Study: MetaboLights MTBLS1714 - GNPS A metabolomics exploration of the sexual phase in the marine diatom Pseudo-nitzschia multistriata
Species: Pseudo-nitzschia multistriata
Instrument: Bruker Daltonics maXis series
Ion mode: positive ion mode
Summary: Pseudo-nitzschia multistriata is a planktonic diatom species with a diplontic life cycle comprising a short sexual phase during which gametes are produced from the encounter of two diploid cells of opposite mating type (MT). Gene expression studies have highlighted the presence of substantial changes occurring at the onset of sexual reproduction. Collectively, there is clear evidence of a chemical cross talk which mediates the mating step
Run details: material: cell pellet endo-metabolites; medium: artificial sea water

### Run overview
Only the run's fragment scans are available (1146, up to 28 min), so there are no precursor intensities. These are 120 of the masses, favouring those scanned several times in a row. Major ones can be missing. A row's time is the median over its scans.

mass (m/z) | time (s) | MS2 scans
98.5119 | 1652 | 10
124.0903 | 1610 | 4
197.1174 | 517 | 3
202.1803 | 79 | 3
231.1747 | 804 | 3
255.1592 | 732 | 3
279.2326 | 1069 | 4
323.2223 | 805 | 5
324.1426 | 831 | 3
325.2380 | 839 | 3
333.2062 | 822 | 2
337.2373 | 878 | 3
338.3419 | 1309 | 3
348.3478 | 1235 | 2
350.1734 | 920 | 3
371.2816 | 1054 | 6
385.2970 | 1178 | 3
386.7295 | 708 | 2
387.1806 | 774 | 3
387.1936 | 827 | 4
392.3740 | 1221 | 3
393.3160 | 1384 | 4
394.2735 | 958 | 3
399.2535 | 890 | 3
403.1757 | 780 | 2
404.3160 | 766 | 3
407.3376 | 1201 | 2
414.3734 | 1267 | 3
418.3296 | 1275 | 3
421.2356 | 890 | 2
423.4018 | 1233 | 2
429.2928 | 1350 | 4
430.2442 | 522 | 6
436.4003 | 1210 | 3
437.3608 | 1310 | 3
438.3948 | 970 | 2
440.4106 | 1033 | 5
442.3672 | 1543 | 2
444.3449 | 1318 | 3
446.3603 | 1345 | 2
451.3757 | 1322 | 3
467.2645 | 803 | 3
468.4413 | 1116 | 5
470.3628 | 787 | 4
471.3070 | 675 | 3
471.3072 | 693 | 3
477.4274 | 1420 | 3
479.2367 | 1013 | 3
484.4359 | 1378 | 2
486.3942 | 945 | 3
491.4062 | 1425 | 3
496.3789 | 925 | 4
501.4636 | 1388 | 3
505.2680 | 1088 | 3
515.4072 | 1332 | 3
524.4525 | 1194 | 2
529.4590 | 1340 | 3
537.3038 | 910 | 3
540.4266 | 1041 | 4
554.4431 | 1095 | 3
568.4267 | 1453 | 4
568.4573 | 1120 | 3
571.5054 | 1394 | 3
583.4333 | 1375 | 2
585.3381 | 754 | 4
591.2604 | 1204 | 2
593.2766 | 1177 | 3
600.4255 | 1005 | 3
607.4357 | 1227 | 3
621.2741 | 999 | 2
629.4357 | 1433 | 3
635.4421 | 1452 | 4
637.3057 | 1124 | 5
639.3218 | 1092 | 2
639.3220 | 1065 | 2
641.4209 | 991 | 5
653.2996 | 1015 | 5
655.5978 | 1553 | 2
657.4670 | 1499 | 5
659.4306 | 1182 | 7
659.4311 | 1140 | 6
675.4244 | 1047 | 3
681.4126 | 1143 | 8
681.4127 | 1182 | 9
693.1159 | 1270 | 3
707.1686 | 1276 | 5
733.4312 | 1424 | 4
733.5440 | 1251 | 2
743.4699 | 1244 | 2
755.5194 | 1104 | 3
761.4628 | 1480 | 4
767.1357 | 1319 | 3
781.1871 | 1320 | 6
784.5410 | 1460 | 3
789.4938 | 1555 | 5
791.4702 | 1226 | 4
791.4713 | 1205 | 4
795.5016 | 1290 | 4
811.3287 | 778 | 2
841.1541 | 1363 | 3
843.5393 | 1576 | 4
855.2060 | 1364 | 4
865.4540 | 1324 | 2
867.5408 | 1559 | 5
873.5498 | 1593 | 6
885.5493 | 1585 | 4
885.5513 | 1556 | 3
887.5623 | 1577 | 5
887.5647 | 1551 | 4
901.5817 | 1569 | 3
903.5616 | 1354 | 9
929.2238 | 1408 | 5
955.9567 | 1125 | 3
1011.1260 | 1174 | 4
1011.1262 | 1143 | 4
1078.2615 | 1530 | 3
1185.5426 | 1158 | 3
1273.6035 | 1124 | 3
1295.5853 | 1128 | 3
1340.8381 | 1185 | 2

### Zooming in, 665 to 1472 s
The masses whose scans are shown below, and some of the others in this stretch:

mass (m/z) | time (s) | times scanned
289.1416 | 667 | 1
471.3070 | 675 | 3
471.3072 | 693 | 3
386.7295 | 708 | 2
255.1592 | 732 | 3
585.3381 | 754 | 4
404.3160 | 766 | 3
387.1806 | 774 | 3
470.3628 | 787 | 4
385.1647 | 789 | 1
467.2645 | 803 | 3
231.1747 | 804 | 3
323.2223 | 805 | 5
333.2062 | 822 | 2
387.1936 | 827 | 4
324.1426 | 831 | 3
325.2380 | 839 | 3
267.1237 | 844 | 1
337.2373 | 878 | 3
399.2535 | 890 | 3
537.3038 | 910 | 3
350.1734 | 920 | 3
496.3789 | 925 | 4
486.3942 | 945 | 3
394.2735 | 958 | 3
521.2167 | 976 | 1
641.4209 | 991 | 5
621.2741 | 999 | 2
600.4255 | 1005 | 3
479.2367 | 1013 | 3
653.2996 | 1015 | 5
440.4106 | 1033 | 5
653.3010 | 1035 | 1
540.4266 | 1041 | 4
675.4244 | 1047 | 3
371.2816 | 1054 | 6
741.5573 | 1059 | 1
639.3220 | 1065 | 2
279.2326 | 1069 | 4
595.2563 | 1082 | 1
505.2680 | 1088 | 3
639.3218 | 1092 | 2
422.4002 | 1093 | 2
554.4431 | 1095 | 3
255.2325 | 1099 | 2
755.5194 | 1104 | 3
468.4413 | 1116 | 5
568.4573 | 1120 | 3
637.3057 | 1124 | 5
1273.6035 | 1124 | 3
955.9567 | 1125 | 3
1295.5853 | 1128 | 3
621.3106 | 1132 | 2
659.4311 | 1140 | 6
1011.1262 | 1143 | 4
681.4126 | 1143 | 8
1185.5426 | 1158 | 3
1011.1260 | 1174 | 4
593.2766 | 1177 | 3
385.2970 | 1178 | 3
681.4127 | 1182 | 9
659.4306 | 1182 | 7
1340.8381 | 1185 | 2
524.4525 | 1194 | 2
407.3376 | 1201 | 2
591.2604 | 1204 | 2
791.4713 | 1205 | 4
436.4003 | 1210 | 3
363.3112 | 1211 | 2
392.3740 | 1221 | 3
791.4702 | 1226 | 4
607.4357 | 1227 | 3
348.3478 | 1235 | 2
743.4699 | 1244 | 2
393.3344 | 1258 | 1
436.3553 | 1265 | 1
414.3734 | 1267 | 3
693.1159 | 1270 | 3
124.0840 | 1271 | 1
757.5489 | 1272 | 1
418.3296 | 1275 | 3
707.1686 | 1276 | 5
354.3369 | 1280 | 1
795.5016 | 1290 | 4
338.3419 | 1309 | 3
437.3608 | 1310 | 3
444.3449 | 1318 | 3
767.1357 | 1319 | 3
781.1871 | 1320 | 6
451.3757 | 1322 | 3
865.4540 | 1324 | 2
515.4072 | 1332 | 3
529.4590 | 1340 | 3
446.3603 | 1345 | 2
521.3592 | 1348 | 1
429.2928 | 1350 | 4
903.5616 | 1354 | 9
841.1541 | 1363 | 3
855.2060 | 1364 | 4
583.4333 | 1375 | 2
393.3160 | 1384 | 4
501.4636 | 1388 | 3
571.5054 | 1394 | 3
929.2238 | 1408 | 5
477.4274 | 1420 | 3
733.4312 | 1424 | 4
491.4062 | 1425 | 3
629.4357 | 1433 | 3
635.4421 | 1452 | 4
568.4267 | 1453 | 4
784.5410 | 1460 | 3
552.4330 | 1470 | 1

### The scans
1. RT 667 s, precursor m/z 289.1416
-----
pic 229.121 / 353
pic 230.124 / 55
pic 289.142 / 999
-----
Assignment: Ion C15H22NaO4+, likely [M+Na]+ of C15H22O4; structure open.
Peaks: m/z 229.121 C13H18NaO2+; m/z 289.142 precursor

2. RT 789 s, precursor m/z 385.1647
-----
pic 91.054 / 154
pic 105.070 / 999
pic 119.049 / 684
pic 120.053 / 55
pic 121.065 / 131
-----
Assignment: Tentative composition C22H25O6+.
Peaks: m/z 91.054 C7H7+; m/z 105.070 C8H9+; m/z 119.049 C8H7O+; m/z 121.065 C8H9O+

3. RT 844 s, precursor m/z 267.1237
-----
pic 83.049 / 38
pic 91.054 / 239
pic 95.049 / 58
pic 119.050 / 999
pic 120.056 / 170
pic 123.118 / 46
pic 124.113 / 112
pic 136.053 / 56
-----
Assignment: Ion C14H19O5+, likely [M+H]+ of C14H18O5; structure open.
Peaks: m/z 91.054 C7H7+; m/z 95.049 C6H7O+; m/z 119.050 C8H7O+; m/z 123.118 C9H15+

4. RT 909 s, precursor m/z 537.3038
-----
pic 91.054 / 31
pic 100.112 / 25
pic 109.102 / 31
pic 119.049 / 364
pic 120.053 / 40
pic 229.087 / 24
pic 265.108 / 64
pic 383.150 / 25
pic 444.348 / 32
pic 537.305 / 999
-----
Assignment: By mass alone: 109.102 C8H13+, 100.112 C6H14N+, 91.054 C7H7+.

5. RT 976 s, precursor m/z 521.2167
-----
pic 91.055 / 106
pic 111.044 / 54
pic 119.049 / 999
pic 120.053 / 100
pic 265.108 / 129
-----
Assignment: Formula candidates: C18H37N2O15+, score 0.12. By mass alone: 91.055 C7H7+.

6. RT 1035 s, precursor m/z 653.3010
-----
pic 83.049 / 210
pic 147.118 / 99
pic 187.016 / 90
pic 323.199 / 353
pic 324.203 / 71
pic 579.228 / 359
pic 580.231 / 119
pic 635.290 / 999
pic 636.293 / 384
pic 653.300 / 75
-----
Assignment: Level 4: C34H41FN4O8 | [M+H]+.
Peaks: m/z 83.049 C5H7O+; m/z 187.016 C6H4FN2O4+; m/z 579.228 C30H32FN4O7+; m/z 635.290 C34H40FN4O7+; m/z 653.300 precursor

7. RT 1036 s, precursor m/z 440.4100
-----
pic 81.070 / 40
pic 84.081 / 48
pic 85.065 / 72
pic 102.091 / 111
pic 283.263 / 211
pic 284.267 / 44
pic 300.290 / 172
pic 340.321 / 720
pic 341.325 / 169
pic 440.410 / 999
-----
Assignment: Ion C27H54NO3+, likely [M+H]+ of C27H53NO3; structure open. Likely class: Fatty Acyls.
Peaks: m/z 81.070 C6H9+; m/z 84.081 C5H10N+; m/z 85.065 C5H9O+; m/z 102.091 C5H12NO+; m/z 283.263 C18H35O2+; m/z 300.290 C18H38NO2+; m/z 340.321 C21H42NO2+; m/z 440.410 precursor
Ranked candidates for C27H53NO3 [M+H]+: 0.20 CCCCCCCCCCCCCCCC(=O)OCCN1C(C)(C)CC(O)CC1(C)C (in silico); 0.80 none of these

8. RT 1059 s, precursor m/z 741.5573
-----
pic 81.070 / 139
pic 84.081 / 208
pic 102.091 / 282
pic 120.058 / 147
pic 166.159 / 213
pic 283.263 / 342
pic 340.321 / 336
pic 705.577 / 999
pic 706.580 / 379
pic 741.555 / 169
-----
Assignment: By mass alone: 166.159 C11H20N+, 84.081 C5H10N+, 81.070 C6H9+.

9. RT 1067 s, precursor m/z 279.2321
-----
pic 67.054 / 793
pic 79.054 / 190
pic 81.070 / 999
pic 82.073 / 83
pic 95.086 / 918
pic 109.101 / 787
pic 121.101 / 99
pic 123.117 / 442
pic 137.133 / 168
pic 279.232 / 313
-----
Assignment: The ion is C18H31O2+. Likely class: Fatty Acyls.
Peaks: m/z 67.054 C5H7+; m/z 79.054 C6H7+; m/z 81.070 C6H9+; m/z 95.086 C7H11+; m/z 109.101 C8H13+; m/z 121.101 C9H13+; m/z 123.117 C9H15+; m/z 137.133 C10H17+; m/z 279.232 precursor

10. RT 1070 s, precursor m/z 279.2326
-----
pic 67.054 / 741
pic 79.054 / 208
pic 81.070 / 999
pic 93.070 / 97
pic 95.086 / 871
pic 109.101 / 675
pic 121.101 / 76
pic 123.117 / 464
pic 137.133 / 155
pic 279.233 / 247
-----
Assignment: The ion is C18H31O2+. Likely class: Fatty Acyls.
Peaks: m/z 67.054 C5H7+; m/z 79.054 C6H7+; m/z 81.070 C6H9+; m/z 93.070 C7H9+; m/z 95.086 C7H11+; m/z 109.101 C8H13+; m/z 121.101 C9H13+; m/z 123.117 C9H15+; m/z 137.133 C10H17+; m/z 279.233 precursor

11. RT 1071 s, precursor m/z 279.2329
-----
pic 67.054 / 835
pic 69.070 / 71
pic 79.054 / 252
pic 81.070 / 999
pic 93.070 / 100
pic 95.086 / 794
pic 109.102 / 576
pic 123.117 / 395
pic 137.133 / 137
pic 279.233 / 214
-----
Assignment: The ion is C18H31O2+. Likely class: Fatty Acyls.
Peaks: m/z 67.054 C5H7+; m/z 69.070 C5H9+; m/z 79.054 C6H7+; m/z 81.070 C6H9+; m/z 93.070 C7H9+; m/z 95.086 C7H11+; m/z 109.102 C8H13+; m/z 123.117 C9H15+; m/z 137.133 C10H17+; m/z 279.233 precursor

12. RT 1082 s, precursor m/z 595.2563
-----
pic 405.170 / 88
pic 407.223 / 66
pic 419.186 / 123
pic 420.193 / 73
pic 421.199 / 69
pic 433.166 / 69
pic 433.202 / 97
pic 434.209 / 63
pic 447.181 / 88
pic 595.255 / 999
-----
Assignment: Tentative composition C34H35N4O6+.
Peaks: m/z 420.193 C24H26N3O4+; m/z 434.209 C25H28N3O4+; m/z 595.255 precursor
Ranked candidates for C34H34N4O6 [M+H]+: 0.19 COC(=O)CCC1=C(C)c2cc3[nH]c(cc4nc(cc5[nH]c(cc1n2)c(CCC(=O)OC)c5C)C(C=O)=C4C)c(C=O)c3C; 0.81 none of these

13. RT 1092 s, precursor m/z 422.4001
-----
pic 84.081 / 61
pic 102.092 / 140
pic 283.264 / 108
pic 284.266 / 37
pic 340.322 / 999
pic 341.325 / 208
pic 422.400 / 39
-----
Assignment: The ion is C27H52NO2+.
Peaks: m/z 84.081 C5H10N+; m/z 102.092 C5H12NO+; m/z 283.264 C18H35O2+; m/z 340.322 C21H42NO2+; m/z 422.400 precursor

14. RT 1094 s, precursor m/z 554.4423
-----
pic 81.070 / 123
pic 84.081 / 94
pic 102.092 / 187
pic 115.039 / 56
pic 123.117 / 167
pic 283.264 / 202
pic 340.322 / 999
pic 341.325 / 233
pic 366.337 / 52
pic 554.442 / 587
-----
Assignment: The ion is C32H60NO6+. Likely class: Fatty Acyls.
Peaks: m/z 81.070 C6H9+; m/z 84.081 C5H10N+; m/z 102.092 C5H12NO+; m/z 115.039 C5H7O3+; m/z 123.117 C9H15+; m/z 283.264 C18H35O2+; m/z 340.322 C21H42NO2+; m/z 366.337 C23H44NO2+; m/z 554.442 precursor

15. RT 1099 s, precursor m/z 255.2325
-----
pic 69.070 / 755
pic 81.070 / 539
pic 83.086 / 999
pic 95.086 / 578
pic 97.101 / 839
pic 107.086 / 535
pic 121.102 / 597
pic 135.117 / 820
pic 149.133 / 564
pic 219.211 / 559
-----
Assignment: The ion is C16H31O2+. Likely class: Fatty Acyls.
Peaks: m/z 69.070 C5H9+; m/z 81.070 C6H9+; m/z 83.086 C6H11+; m/z 95.086 C7H11+; m/z 97.101 C7H13+; m/z 107.086 C8H11+; m/z 121.102 C9H13+; m/z 135.117 C10H15+; m/z 219.211 C16H27+

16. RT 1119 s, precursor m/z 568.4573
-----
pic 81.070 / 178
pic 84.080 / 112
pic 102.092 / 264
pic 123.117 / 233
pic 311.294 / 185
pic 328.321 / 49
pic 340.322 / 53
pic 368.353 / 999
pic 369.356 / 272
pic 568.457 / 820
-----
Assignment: Ion C33H62NO6+, likely [M+H]+ of C33H61NO6; structure open. Likely class: Fatty Acyls.
Peaks: m/z 81.070 C6H9+; m/z 84.080 C5H10N+; m/z 102.092 C5H12NO+; m/z 123.117 C9H15+; m/z 311.294 C20H39O2+; m/z 328.321 C20H42NO2+; m/z 340.322 C21H42NO2+; m/z 368.353 C23H46NO2+; m/z 568.457 precursor
Ranked candidates for C33H61NO6 [M+H]+: 0.22 CCCCCCCCCCCCCCCCCC(=O)OCCN1C(C)(C)CC(OC(=O)CCC(=O)O)CC1(C)C (in silico); 0.78 none of these

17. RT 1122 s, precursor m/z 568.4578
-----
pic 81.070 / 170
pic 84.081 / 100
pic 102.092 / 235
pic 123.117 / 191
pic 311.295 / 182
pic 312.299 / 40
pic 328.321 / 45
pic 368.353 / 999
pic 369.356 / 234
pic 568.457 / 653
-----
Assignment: Ion C33H62NO6+, likely [M+H]+ of C33H61NO6; structure open. Likely class: Fatty Acyls.
Peaks: m/z 81.070 C6H9+; m/z 84.081 C5H10N+; m/z 102.092 C5H12NO+; m/z 123.117 C9H15+; m/z 311.295 C20H39O2+; m/z 328.321 C20H42NO2+; m/z 368.353 C23H46NO2+; m/z 568.457 precursor
Ranked candidates for C33H61NO6 [M+H]+: 0.22 CCCCCCCCCCCCCCCCCC(=O)OCCN1C(C)(C)CC(OC(=O)CCC(=O)O)CC1(C)C (in silico); 0.78 none of these

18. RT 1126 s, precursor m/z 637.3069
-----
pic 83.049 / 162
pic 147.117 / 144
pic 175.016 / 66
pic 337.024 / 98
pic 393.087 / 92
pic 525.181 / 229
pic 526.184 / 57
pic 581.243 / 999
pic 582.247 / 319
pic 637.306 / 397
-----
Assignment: Tentative composition C33H51O8P2+.
Peaks: m/z 83.049 C5H7O+; m/z 147.117 C11H15+; m/z 175.016 C6H8O4P+; m/z 337.024 C11H15O8P2+; m/z 393.087 C15H23O8P2+; m/z 525.181 C25H35O8P2+; m/z 581.243 C29H43O8P2+; m/z 637.306 precursor
Ranked candidates for C33H50O8P2 [M+H]+: 0.48 CC(C)(C)c1ccc(OP2(=O)OCC3(CO2)COP(=O)(Oc2ccc(C(C)(C)C)cc2C(C)(C)C)OC3)c(C(C)(C)C)c1; 0.52 none of these

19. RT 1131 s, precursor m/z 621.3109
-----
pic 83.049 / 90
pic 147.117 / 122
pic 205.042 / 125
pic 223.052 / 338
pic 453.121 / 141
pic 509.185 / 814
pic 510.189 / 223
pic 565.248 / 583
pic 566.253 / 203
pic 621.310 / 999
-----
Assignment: Tentative composition C33H51O7P2+. The call may need more than this one scan.
Peaks: m/z 83.049 C5H7O+; m/z 147.117 C11H15+; m/z 223.052 C11H12O3P+; m/z 453.121 C21H27O7P2+; m/z 509.185 C25H35O7P2+; m/z 565.248 C29H43O7P2+; m/z 621.310 precursor

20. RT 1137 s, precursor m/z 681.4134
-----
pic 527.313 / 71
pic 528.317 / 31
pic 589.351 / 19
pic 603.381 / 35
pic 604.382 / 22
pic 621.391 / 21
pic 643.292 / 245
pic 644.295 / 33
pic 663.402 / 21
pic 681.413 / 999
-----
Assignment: The ion is C42H58NaO6+.

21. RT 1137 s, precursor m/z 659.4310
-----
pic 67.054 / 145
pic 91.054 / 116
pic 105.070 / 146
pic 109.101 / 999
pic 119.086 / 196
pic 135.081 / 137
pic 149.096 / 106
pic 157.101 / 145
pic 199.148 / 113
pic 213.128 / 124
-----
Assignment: Level 2: Fucoxanthin | C42H58O6 | [M+H]+ | CC(=O)OC1CC(C)(C)C(=C=CC(C)=CC=CC(C)=CC=CC=C(C)C=CC=C(C)C(=O)CC23OC2(C)CC(O)CC3(C)C)C(C)(O)C1. Compound class: Lipids and lipid-like molecules > Prenol lipids.
Peaks: m/z 67.054 C5H7+; m/z 105.070 C8H9+; m/z 109.101 C8H13+; m/z 119.086 C9H11+; m/z 135.081 C9H11O+; m/z 149.096 C10H13O+; m/z 157.101 C12H13+; m/z 199.148 C15H19+; m/z 213.128 C15H17O+

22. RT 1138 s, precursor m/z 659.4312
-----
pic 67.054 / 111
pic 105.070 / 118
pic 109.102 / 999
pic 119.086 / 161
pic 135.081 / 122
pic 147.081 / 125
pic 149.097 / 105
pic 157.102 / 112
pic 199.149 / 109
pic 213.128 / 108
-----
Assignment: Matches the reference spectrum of Fucoxanthin. Formula C42H58O6, ion [M+H]+, structure CC(=O)OC1CC(C)(C)C(=C=CC(C)=CC=CC(C)=CC=CC=C(C)C=CC=C(C)C(=O)CC23OC2(C)CC(O)CC3(C)C)C(C)(O)C1. A positional isomer or stereoisomer could give the same spectrum. Belongs to Prenol lipids.
Peaks: m/z 67.054 C5H7+; m/z 105.070 C8H9+; m/z 109.102 C8H13+; m/z 119.086 C9H11+; m/z 135.081 C9H11O+; m/z 147.081 C10H11O+; m/z 149.097 C10H13O+; m/z 157.102 C12H13+; m/z 199.149 C15H19+; m/z 213.128 C15H17O+

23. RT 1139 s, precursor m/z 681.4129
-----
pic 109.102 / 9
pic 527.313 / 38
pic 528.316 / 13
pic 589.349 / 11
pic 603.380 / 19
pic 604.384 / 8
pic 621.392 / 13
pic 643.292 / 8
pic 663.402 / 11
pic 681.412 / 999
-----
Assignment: Elutes with scan 21, and the two masses fit one molecule, C42H58O6, as [M+H]+ there and [M+Na]+ here. Likely Fucoxanthin, CC(=O)OC1CC(C)(C)C(=C=CC(C)=CC=CC(C)=CC=CC=C(C)C=CC=C(C)C(=O)CC23OC2(C)CC(O)CC3(C)C)C(C)(O)C1 (C42H58O6, [M+Na]+). Likely class: Prenol lipids.
Peaks: m/z 109.102 C8H13+; m/z 527.313 C33H44NaO4+; m/z 589.349 C35H50NaO6+; m/z 603.380 C40H52NaO3+; m/z 621.392 C40H54NaO4+; m/z 663.402 C42H56NaO5+; m/z 681.412 precursor
Ranked candidates for C42H58O6 [M+Na]+: 0.80 Fucoxanthin, CC(=O)OC1CC(C)(C)C(=C=CC(C)=CC=CC(C)=CC=CC=C(C)C=CC=C(C)C(=O)CC23OC2(C)CC(O)CC3(C)C)C(C)(O)C1; 0.03 CC(=O)OC1CC(C)(C)C2(C=CC(C)=CC=CC(C)=CC=CC=C(C)C=CC=C(C)C(=O)CC34OC3(C)CC(O)CC4(C)C)OC2(C)C1; 0.17 none of these

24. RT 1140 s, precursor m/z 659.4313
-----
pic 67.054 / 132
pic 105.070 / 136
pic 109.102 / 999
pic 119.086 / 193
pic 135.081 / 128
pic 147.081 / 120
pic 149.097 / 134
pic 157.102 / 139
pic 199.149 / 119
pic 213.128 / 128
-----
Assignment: Neutral formula C42H58O6 ([M+H]+); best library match Fucoxanthin, SMILES CC(=O)OC1CC(C)(C)C(=C=CC(C)=CC=CC(C)=CC=CC=C(C)C=CC=C(C)C(=O)CC23OC2(C)CC(O)CC3(C)C)C(C)(O)C1. (Prenol lipids).
Peaks: m/z 67.054 C5H7+; m/z 105.070 C8H9+; m/z 109.102 C8H13+; m/z 119.086 C9H11+; m/z 135.081 C9H11O+; m/z 147.081 C10H11O+; m/z 149.097 C10H13O+; m/z 157.102 C12H13+; m/z 199.149 C15H19+; m/z 213.128 C15H17O+

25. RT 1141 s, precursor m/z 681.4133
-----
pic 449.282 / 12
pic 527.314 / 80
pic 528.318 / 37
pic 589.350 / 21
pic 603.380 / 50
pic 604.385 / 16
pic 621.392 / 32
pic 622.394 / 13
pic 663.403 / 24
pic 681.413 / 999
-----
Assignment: Elutes with scan 21, and together they fit one molecule, C42H58O6, as [M+H]+ there and [M+Na]+ here. Likely Fucoxanthin, CC(=O)OC1CC(C)(C)C(=C=CC(C)=CC=CC(C)=CC=CC=C(C)C=CC=C(C)C(=O)CC23OC2(C)CC(O)CC3(C)C)C(C)(O)C1 (C42H58O6, [M+Na]+). Likely class: Prenol lipids.
Peaks: m/z 449.282 C31H38NaO+; m/z 603.380 C40H52NaO3+; m/z 621.392 C40H54NaO4+; m/z 663.403 C42H56NaO5+; m/z 681.413 precursor
Ranked candidates for C42H58O6 [M+Na]+: 0.81 Fucoxanthin, CC(=O)OC1CC(C)(C)C(=C=CC(C)=CC=CC(C)=CC=CC=C(C)C=CC=C(C)C(=O)CC23OC2(C)CC(O)CC3(C)C)C(C)(O)C1; 0.03 CC(=O)OC1CC(C)(C)C2(C=CC(C)=CC=CC(C)=CC=CC=C(C)C=CC=C(C)C(=O)CC34OC3(C)CC(O)CC4(C)C)OC2(C)C1; 0.16 none of these

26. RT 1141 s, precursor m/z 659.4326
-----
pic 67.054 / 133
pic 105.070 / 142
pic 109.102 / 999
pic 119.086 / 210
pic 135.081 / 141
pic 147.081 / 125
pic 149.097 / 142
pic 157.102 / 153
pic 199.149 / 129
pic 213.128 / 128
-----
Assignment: Fucoxanthin, C42H58O6, [M+H]+, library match (level 2). SMILES CC(=O)OC1CC(C)(C)C(=C=CC(C)=CC=CC(C)=CC=CC=C(C)C=CC=C(C)C(=O)CC23OC2(C)CC(O)CC3(C)C)C(C)(O)C1. Class: Lipids and lipid-like molecules > Prenol lipids.
Peaks: m/z 67.054 C5H7+; m/z 105.070 C8H9+; m/z 109.102 C8H13+; m/z 119.086 C9H11+; m/z 135.081 C9H11O+; m/z 147.081 C10H11O+; m/z 149.097 C10H13O+; m/z 157.102 C12H13+; m/z 199.149 C15H19+; m/z 213.128 C15H17O+

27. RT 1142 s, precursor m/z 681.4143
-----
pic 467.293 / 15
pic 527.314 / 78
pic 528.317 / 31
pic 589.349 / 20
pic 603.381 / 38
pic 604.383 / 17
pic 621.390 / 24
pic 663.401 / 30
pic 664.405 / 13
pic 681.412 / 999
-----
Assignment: Comes out with scan 21, and the two masses fit one molecule, C42H58O6, as [M+H]+ there and [M+Na]+ here. Likely Fucoxanthin, CC(=O)OC1CC(C)(C)C(=C=CC(C)=CC=CC(C)=CC=CC=C(C)C=CC=C(C)C(=O)CC23OC2(C)CC(O)CC3(C)C)C(C)(O)C1 (C42H58O6, [M+Na]+). Likely class: Prenol lipids.
Peaks: m/z 589.349 C35H50NaO6+; m/z 603.381 C40H52NaO3+; m/z 621.390 C40H54NaO4+; m/z 663.401 C42H56NaO5+; m/z 681.412 precursor
Ranked candidates for C42H58O6 [M+Na]+: 0.81 Fucoxanthin, CC(=O)OC1CC(C)(C)C(=C=CC(C)=CC=CC(C)=CC=CC=C(C)C=CC=C(C)C(=O)CC23OC2(C)CC(O)CC3(C)C)C(C)(O)C1; 0.03 CC(=O)OC1CC(C)(C)C2(C=CC(C)=CC=CC(C)=CC=CC=C(C)C=CC=C(C)C(=O)CC34OC3(C)CC(O)CC4(C)C)OC2(C)C1; 0.16 none of these

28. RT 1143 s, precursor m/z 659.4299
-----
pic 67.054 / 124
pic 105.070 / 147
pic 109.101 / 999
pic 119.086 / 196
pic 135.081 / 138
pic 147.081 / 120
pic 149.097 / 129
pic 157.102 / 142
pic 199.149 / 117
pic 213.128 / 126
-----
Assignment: [M+H]+ of Fucoxanthin (C42H58O6); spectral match. O(C(C)=O)C1CC(C)(C)C(=C=CC(C)=CC=CC(C)=CC=CC=C(C)C=CC=C(C)C(=O)CC23OC2(C)CC(O)CC3(C)C)C(C)(O)C1 No standard was run, so an isomer is possible. Compound class: Lipids and lipid-like molecules > Prenol lipids.
Peaks: m/z 67.054 C5H7+; m/z 105.070 C8H9+; m/z 109.101 C8H13+; m/z 119.086 C9H11+; m/z 135.081 C9H11O+; m/z 147.081 C10H11O+; m/z 149.097 C10H13O+; m/z 157.102 C12H13+; m/z 199.149 C15H19+; m/z 213.128 C15H17O+

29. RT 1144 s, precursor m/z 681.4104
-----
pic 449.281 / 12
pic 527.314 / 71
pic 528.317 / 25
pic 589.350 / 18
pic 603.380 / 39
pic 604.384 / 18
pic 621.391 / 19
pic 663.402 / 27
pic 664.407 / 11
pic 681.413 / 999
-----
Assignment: Appears at about the same time as scan 21, and the two masses fit one molecule, C42H58O6, as [M+H]+ there and [M+Na]+ here. Likely Fucoxanthin, CC(=O)OC1CC(C)(C)C(=C=CC(C)=CC=CC(C)=CC=CC=C(C)C=CC=C(C)C(=O)CC23OC2(C)CC(O)CC3(C)C)C(C)(O)C1 (C42H58O6, [M+Na]+). Likely class: Prenol lipids.
Peaks: m/z 449.281 C31H38NaO+; m/z 603.380 C40H52NaO3+; m/z 621.391 C40H54NaO4+; m/z 663.402 C42H56NaO5+; m/z 681.413 precursor
Ranked candidates for C42H58O6 [M+Na]+: 0.81 Fucoxanthin, CC(=O)OC1CC(C)(C)C(=C=CC(C)=CC=CC(C)=CC=CC=C(C)C=CC=C(C)C(=O)CC23OC2(C)CC(O)CC3(C)C)C(C)(O)C1; 0.03 CC(=O)OC1CC(C)(C)C2(C=CC(C)=CC=CC(C)=CC=CC=C(C)C=CC=C(C)C(=O)CC34OC3(C)CC(O)CC4(C)C)OC2(C)C1; 0.16 none of these

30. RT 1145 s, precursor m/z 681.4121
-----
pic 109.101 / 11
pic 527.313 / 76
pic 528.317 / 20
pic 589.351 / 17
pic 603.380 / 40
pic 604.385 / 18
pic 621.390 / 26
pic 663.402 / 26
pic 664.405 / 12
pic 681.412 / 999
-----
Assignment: Elutes with scan 21, and the two masses fit one molecule, C42H58O6, as [M+H]+ there and [M+Na]+ here. Likely Fucoxanthin, CC(=O)OC1CC(C)(C)C(=C=CC(C)=CC=CC(C)=CC=CC=C(C)C=CC=C(C)C(=O)CC23OC2(C)CC(O)CC3(C)C)C(C)(O)C1 (C42H58O6, [M+Na]+). Likely class: Prenol lipids.
Peaks: m/z 109.101 C8H13+; m/z 527.313 C33H44NaO4+; m/z 603.380 C40H52NaO3+; m/z 621.390 C40H54NaO4+; m/z 663.402 C42H56NaO5+; m/z 681.412 precursor
Ranked candidates for C42H58O6 [M+Na]+: 0.81 Fucoxanthin, CC(=O)OC1CC(C)(C)C(=C=CC(C)=CC=CC(C)=CC=CC=C(C)C=CC=C(C)C(=O)CC23OC2(C)CC(O)CC3(C)C)C(C)(O)C1; 0.03 CC(=O)OC1CC(C)(C)C2(C=CC(C)=CC=CC(C)=CC=CC=C(C)C=CC=C(C)C(=O)CC34OC3(C)CC(O)CC4(C)C)OC2(C)C1; 0.16 none of these

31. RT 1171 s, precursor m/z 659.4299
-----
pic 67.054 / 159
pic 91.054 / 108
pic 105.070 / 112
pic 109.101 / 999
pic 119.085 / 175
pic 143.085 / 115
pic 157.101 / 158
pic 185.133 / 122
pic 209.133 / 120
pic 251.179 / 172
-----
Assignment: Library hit: Fucoxanthin; C42H58O6; [M+H]+; CC(=O)OC1CC(C)(C)C(=C=CC(C)=CC=CC(C)=CC=CC=C(C)C=CC=C(C)C(=O)CC23OC2(C)CC(O)CC3(C)C)C(C)(O)C1. Regioisomers cannot be ruled out by MS2. (Prenol lipids).
Peaks: m/z 67.054 C5H7+; m/z 105.070 C8H9+; m/z 109.101 C8H13+; m/z 119.085 C9H11+; m/z 143.085 C11H11+; m/z 157.101 C12H13+; m/z 185.133 C14H17+; m/z 209.133 C16H17+; m/z 251.179 C19H23+

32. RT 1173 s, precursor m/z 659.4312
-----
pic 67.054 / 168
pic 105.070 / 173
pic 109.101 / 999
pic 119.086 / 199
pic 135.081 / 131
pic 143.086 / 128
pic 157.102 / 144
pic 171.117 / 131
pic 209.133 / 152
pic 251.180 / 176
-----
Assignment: [M+H]+ of Fucoxanthin (C42H58O6); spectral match. O(C(C)=O)C1CC(C)(C)C(=C=CC(C)=CC=CC(C)=CC=CC=C(C)C=CC=C(C)C(=O)CC23OC2(C)CC(O)CC3(C)C)C(C)(O)C1. Class: Lipids and lipid-like molecules / Prenol lipids.
Peaks: m/z 67.054 C5H7+; m/z 105.070 C8H9+; m/z 109.101 C8H13+; m/z 119.086 C9H11+; m/z 135.081 C9H11O+; m/z 143.086 C11H11+; m/z 157.102 C12H13+; m/z 171.117 C13H15+; m/z 209.133 C16H17+; m/z 251.180 C19H23+

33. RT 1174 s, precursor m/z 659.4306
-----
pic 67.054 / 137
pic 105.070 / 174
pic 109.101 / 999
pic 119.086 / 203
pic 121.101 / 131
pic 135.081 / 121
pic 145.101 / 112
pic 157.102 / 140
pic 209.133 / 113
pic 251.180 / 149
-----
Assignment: [M+H]+ of Fucoxanthin (C42H58O6); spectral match. C(=CC=C(C)C=CC=C(C)C(=O)CC12OC1(C)CC(O)CC2(C)C)C=C(C)C=CC=C(C)C=C=C1C(C)(C)CC(OC(C)=O)CC1(C)O. Class: Lipids and lipid-like molecules / Prenol lipids.
Peaks: m/z 67.054 C5H7+; m/z 105.070 C8H9+; m/z 109.101 C8H13+; m/z 119.086 C9H11+; m/z 121.101 C9H13+; m/z 135.081 C9H11O+; m/z 145.101 C11H13+; m/z 157.102 C12H13+; m/z 209.133 C16H17+; m/z 251.180 C19H23+

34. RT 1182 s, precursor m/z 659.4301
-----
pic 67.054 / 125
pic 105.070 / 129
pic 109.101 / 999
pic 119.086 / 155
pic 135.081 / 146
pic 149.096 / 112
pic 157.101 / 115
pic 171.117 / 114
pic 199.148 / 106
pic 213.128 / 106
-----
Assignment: Neutral formula C42H58O6 ([M+H]+); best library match Fucoxanthin, SMILES C(C=CC=C(C)C=CC=C(C)C(=O)CC12OC1(C)CC(O)CC2(C)C)=C(C)C=CC=C(C)C=C=C1C(C)(C)CC(OC(C)=O)CC1(C)O. Belongs to Prenol lipids.
Peaks: m/z 67.054 C5H7+; m/z 105.070 C8H9+; m/z 109.101 C8H13+; m/z 119.086 C9H11+; m/z 135.081 C9H11O+; m/z 149.096 C10H13O+; m/z 157.101 C12H13+; m/z 171.117 C13H15+; m/z 199.148 C15H19+; m/z 213.128 C15H17O+

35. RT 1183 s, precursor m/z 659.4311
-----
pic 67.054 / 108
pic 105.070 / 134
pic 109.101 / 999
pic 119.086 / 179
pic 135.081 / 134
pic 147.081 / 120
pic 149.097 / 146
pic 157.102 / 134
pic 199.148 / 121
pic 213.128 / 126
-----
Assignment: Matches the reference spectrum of Fucoxanthin. Formula C42H58O6, ion [M+H]+, structure CC(=O)OC1CC(C)(C)C(=C=CC(C)=CC=CC(C)=CC=CC=C(C)C=CC=C(C)C(=O)CC23OC2(C)CC(O)CC3(C)C)C(C)(O)C1. Isomers are not excluded. (Lipids and lipid-like molecules / Prenol lipids).
Peaks: m/z 67.054 C5H7+; m/z 105.070 C8H9+; m/z 109.101 C8H13+; m/z 119.086 C9H11+; m/z 135.081 C9H11O+; m/z 147.081 C10H11O+; m/z 149.097 C10H13O+; m/z 157.102 C12H13+; m/z 199.148 C15H19+; m/z 213.128 C15H17O+

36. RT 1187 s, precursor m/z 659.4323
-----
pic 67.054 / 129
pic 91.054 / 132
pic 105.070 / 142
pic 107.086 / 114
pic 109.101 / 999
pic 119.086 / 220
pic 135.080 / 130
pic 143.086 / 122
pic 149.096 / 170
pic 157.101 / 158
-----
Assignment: Putatively Fucoxanthin (C42H58O6, [M+H]+): CC(=O)OC1CC(C)(C)C(=C=CC(C)=CC=CC(C)=CC=CC=C(C)C=CC=C(C)C(=O)CC23OC2(C)CC(O)CC3(C)C)C(C)(O)C1 A positional isomer or stereoisomer could give the same spectrum. Class: Prenol lipids.
Peaks: m/z 67.054 C5H7+; m/z 91.054 C7H7+; m/z 105.070 C8H9+; m/z 107.086 C8H11+; m/z 109.101 C8H13+; m/z 119.086 C9H11+; m/z 135.080 C9H11O+; m/z 143.086 C11H11+; m/z 149.096 C10H13O+; m/z 157.101 C12H13+

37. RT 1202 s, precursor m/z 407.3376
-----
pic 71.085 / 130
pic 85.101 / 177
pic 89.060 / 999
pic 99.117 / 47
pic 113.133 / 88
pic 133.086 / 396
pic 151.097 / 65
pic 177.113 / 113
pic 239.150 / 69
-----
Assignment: [M+H]+ of Laureth-5 (C22H46O6); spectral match. CCCCCCCCCCCCOCCOCCOCCOCCOCCO The spectrum does not place double bonds or branches. Compound class: Organic oxygen compounds / Organooxygen compounds.
Peaks: m/z 71.085 C5H11+; m/z 85.101 C6H13+; m/z 99.117 C7H15+; m/z 113.133 C8H17+; m/z 151.097 C6H15O4+; m/z 239.150 C10H23O6+

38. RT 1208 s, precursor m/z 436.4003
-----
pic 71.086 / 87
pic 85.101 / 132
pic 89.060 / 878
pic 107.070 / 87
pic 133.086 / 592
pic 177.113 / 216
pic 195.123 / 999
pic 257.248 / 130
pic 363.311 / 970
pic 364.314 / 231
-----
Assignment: Ion C24H54NO5+, likely [M+NH4]+ of C24H50O5; structure open. Likely class: Organooxygen compounds.
Peaks: m/z 71.086 C5H11+; m/z 85.101 C6H13+; m/z 107.070 C4H11O3+; m/z 195.123 C8H19O5+; m/z 363.311 C20H43O5+

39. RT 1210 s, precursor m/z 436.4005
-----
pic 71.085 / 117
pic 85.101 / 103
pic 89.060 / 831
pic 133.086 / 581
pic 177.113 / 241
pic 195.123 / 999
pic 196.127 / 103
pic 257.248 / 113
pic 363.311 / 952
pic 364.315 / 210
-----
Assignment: Ion C24H54NO5+, likely [M+NH4]+ of C24H50O5; structure open. Likely class: Organooxygen compounds.
Peaks: m/z 71.085 C5H11+; m/z 85.101 C6H13+; m/z 195.123 C8H19O5+; m/z 363.311 C20H43O5+

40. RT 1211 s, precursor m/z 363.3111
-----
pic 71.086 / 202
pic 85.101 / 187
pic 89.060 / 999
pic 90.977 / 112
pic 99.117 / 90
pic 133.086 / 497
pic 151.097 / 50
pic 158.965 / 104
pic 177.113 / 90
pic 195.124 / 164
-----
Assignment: The ion is C20H43O5+. Likely class: Organooxygen compounds.
Peaks: m/z 71.086 C5H11+; m/z 85.101 C6H13+; m/z 99.117 C7H15+; m/z 151.097 C6H15O4+; m/z 195.124 C8H19O5+

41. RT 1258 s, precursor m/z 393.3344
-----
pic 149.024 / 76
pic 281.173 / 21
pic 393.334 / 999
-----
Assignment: Tentative composition C23H46NaO3+. A better scan would help confirm this.

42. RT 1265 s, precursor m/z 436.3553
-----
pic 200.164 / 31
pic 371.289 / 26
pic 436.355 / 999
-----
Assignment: The ion is C28H47NNaO+. This ion alone may not settle the call.

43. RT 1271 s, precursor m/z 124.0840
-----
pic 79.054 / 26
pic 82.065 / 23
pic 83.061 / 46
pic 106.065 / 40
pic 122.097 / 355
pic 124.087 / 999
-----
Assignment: No confident match or formula.

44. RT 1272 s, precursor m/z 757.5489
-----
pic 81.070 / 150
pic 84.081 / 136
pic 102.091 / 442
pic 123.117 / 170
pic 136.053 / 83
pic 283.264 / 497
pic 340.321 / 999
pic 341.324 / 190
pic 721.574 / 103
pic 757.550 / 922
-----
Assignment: Mass differences fit HCl to 721.574. By mass alone: 123.117 C9H15+, 84.081 C5H10N+, 81.070 C6H9+.

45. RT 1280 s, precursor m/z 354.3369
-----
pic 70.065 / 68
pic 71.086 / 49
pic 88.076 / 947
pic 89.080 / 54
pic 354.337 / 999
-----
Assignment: Ion C22H44NO2+, likely [M+H]+ of C22H43NO2; structure open.
Peaks: m/z 70.065 C4H8N+; m/z 71.086 C5H11+; m/z 88.076 C4H10NO+; m/z 354.337 precursor
Ranked candidates for C22H43NO2 [M+H]+: 0.27 1-morpholin-4-yloctadecan-1-one, CCCCCCCCCCCCCCCCCC(=O)N1CCOCC1; 0.73 none of these

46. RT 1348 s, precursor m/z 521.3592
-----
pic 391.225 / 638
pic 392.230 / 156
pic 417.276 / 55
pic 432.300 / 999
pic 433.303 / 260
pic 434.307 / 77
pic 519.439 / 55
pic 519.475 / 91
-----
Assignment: Formula candidates: C29H49N2O6+, score 0.28.

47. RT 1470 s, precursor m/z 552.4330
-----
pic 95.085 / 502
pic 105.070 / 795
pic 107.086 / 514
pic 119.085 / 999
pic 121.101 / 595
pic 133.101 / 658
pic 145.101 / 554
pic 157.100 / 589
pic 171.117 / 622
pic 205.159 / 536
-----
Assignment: By mass alone: 171.117 C13H15+, 145.101 C11H13+, 133.101 C10H13+, 121.101 C9H13+, 119.085 C9H11+, 107.086 C8H11+, 105.070 C8H9+, 95.085 C7H11+.

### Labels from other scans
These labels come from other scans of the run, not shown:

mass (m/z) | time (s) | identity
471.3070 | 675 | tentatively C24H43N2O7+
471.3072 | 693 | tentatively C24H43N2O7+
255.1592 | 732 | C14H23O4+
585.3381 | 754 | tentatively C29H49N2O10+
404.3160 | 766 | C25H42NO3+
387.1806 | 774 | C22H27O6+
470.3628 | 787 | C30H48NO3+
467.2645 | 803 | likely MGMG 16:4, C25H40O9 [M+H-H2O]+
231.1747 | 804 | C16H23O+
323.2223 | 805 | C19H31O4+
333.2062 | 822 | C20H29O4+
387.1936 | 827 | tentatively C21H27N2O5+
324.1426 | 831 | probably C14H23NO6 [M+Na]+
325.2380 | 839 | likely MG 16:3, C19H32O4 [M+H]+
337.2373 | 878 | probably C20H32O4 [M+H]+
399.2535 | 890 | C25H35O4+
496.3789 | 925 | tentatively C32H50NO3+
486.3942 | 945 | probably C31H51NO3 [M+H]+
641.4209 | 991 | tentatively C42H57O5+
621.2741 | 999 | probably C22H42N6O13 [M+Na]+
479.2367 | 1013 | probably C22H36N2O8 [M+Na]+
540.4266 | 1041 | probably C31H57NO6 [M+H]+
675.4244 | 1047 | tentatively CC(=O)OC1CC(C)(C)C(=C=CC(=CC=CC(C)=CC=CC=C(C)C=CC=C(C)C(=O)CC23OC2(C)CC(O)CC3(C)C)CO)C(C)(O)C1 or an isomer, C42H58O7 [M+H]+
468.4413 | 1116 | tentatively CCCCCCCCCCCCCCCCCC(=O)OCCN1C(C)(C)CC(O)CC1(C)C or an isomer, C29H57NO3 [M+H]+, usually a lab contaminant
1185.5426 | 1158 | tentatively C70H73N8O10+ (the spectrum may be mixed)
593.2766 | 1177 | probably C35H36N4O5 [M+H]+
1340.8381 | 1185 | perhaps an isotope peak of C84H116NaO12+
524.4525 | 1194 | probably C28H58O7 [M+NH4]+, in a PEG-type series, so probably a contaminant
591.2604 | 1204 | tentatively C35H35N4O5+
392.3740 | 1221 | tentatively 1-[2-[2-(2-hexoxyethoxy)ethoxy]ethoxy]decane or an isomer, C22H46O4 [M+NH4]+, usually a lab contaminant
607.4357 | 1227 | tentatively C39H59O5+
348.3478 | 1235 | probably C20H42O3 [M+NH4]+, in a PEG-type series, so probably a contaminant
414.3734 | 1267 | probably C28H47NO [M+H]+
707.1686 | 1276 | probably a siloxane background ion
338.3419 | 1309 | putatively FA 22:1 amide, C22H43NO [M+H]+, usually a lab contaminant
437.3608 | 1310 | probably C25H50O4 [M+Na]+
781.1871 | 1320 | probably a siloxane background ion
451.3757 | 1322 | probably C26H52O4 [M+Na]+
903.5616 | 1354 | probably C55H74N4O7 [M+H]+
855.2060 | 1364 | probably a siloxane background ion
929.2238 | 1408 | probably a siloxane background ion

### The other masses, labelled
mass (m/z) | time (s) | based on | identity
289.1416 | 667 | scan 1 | probably C15H22O4 [M+Na]+
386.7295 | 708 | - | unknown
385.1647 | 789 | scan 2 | tentatively C22H25O6+
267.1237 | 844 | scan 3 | probably C14H18O5 [M+H]+
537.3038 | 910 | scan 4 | unknown
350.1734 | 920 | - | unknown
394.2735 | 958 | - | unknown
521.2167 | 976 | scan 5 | unknown
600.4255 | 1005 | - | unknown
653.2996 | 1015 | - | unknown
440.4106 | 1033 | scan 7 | probably C27H53NO3 [M+H]+
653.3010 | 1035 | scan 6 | probably C34H41FN4O8 [M+H]+
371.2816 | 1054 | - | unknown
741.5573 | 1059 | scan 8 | unknown
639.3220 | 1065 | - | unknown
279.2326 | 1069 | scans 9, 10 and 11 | C18H31O2+
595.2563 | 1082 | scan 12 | tentatively C34H35N4O6+
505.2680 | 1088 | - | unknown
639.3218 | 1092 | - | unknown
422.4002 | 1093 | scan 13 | C27H52NO2+
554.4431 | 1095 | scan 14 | C32H60NO6+
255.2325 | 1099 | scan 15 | C16H31O2+
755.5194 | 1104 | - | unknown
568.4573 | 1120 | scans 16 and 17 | probably C33H61NO6 [M+H]+
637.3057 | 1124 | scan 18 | tentatively C33H51O8P2+
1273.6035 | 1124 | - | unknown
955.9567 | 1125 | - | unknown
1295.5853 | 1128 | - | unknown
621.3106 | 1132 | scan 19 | tentatively C33H51O7P2+
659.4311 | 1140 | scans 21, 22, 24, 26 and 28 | putatively Fucoxanthin, C42H58O6 [M+H]+
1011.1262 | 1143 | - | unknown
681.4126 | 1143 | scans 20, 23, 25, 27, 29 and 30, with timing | probably [M+Na]+ of the molecule that gives 659.4311 (putatively Fucoxanthin)
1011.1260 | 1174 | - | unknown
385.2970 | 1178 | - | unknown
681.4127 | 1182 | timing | probably [M+Na]+ of the molecule that gives 659.4306 (putatively Fucoxanthin)
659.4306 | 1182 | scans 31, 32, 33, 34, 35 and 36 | putatively Fucoxanthin, C42H58O6 [M+H]+
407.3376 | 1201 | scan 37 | putatively Laureth-5 or an isomer, C22H46O6 [M+H]+, usually a lab contaminant
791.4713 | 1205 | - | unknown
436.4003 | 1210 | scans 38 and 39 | probably C24H50O5 [M+NH4]+, in a PEG-type series, so probably a contaminant
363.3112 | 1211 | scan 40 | C20H43O5+
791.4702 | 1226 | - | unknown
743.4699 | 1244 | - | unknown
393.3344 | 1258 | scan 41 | tentatively C23H46NaO3+
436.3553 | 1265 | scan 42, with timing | probably [M+Na]+ of the molecule that gives 414.3734 (C28H47NO)
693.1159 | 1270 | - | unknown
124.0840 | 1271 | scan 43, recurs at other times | unknown (perhaps background, or a peak's tail)
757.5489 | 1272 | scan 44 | unknown
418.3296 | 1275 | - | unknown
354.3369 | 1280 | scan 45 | probably C22H43NO2 [M+H]+
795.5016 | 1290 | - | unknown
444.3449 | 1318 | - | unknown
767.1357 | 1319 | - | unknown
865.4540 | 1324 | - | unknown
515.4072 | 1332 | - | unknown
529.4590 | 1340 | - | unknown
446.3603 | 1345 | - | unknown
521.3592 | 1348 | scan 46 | unknown
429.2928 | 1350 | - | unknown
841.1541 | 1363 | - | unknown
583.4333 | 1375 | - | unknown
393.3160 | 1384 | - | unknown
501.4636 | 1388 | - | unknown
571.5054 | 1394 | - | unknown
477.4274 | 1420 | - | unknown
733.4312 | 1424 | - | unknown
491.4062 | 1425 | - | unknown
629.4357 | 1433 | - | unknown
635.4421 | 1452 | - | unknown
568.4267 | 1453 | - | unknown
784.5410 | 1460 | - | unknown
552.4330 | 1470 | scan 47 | unknown

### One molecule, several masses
- At 1140 s, 2 masses probably come from one molecule, putatively Fucoxanthin (C42H58O6): 659.4311 [M+H]+ and 681.4126 [M+Na]+.
- At 1182 s, 2 masses probably come from one molecule, putatively Fucoxanthin (C42H58O6): 659.4306 [M+H]+ and 681.4127 [M+Na]+.
- At 1267 s, 2 masses probably come from one molecule, C28H47NO: 414.3734 [M+H]+ and 436.3553 [M+Na]+.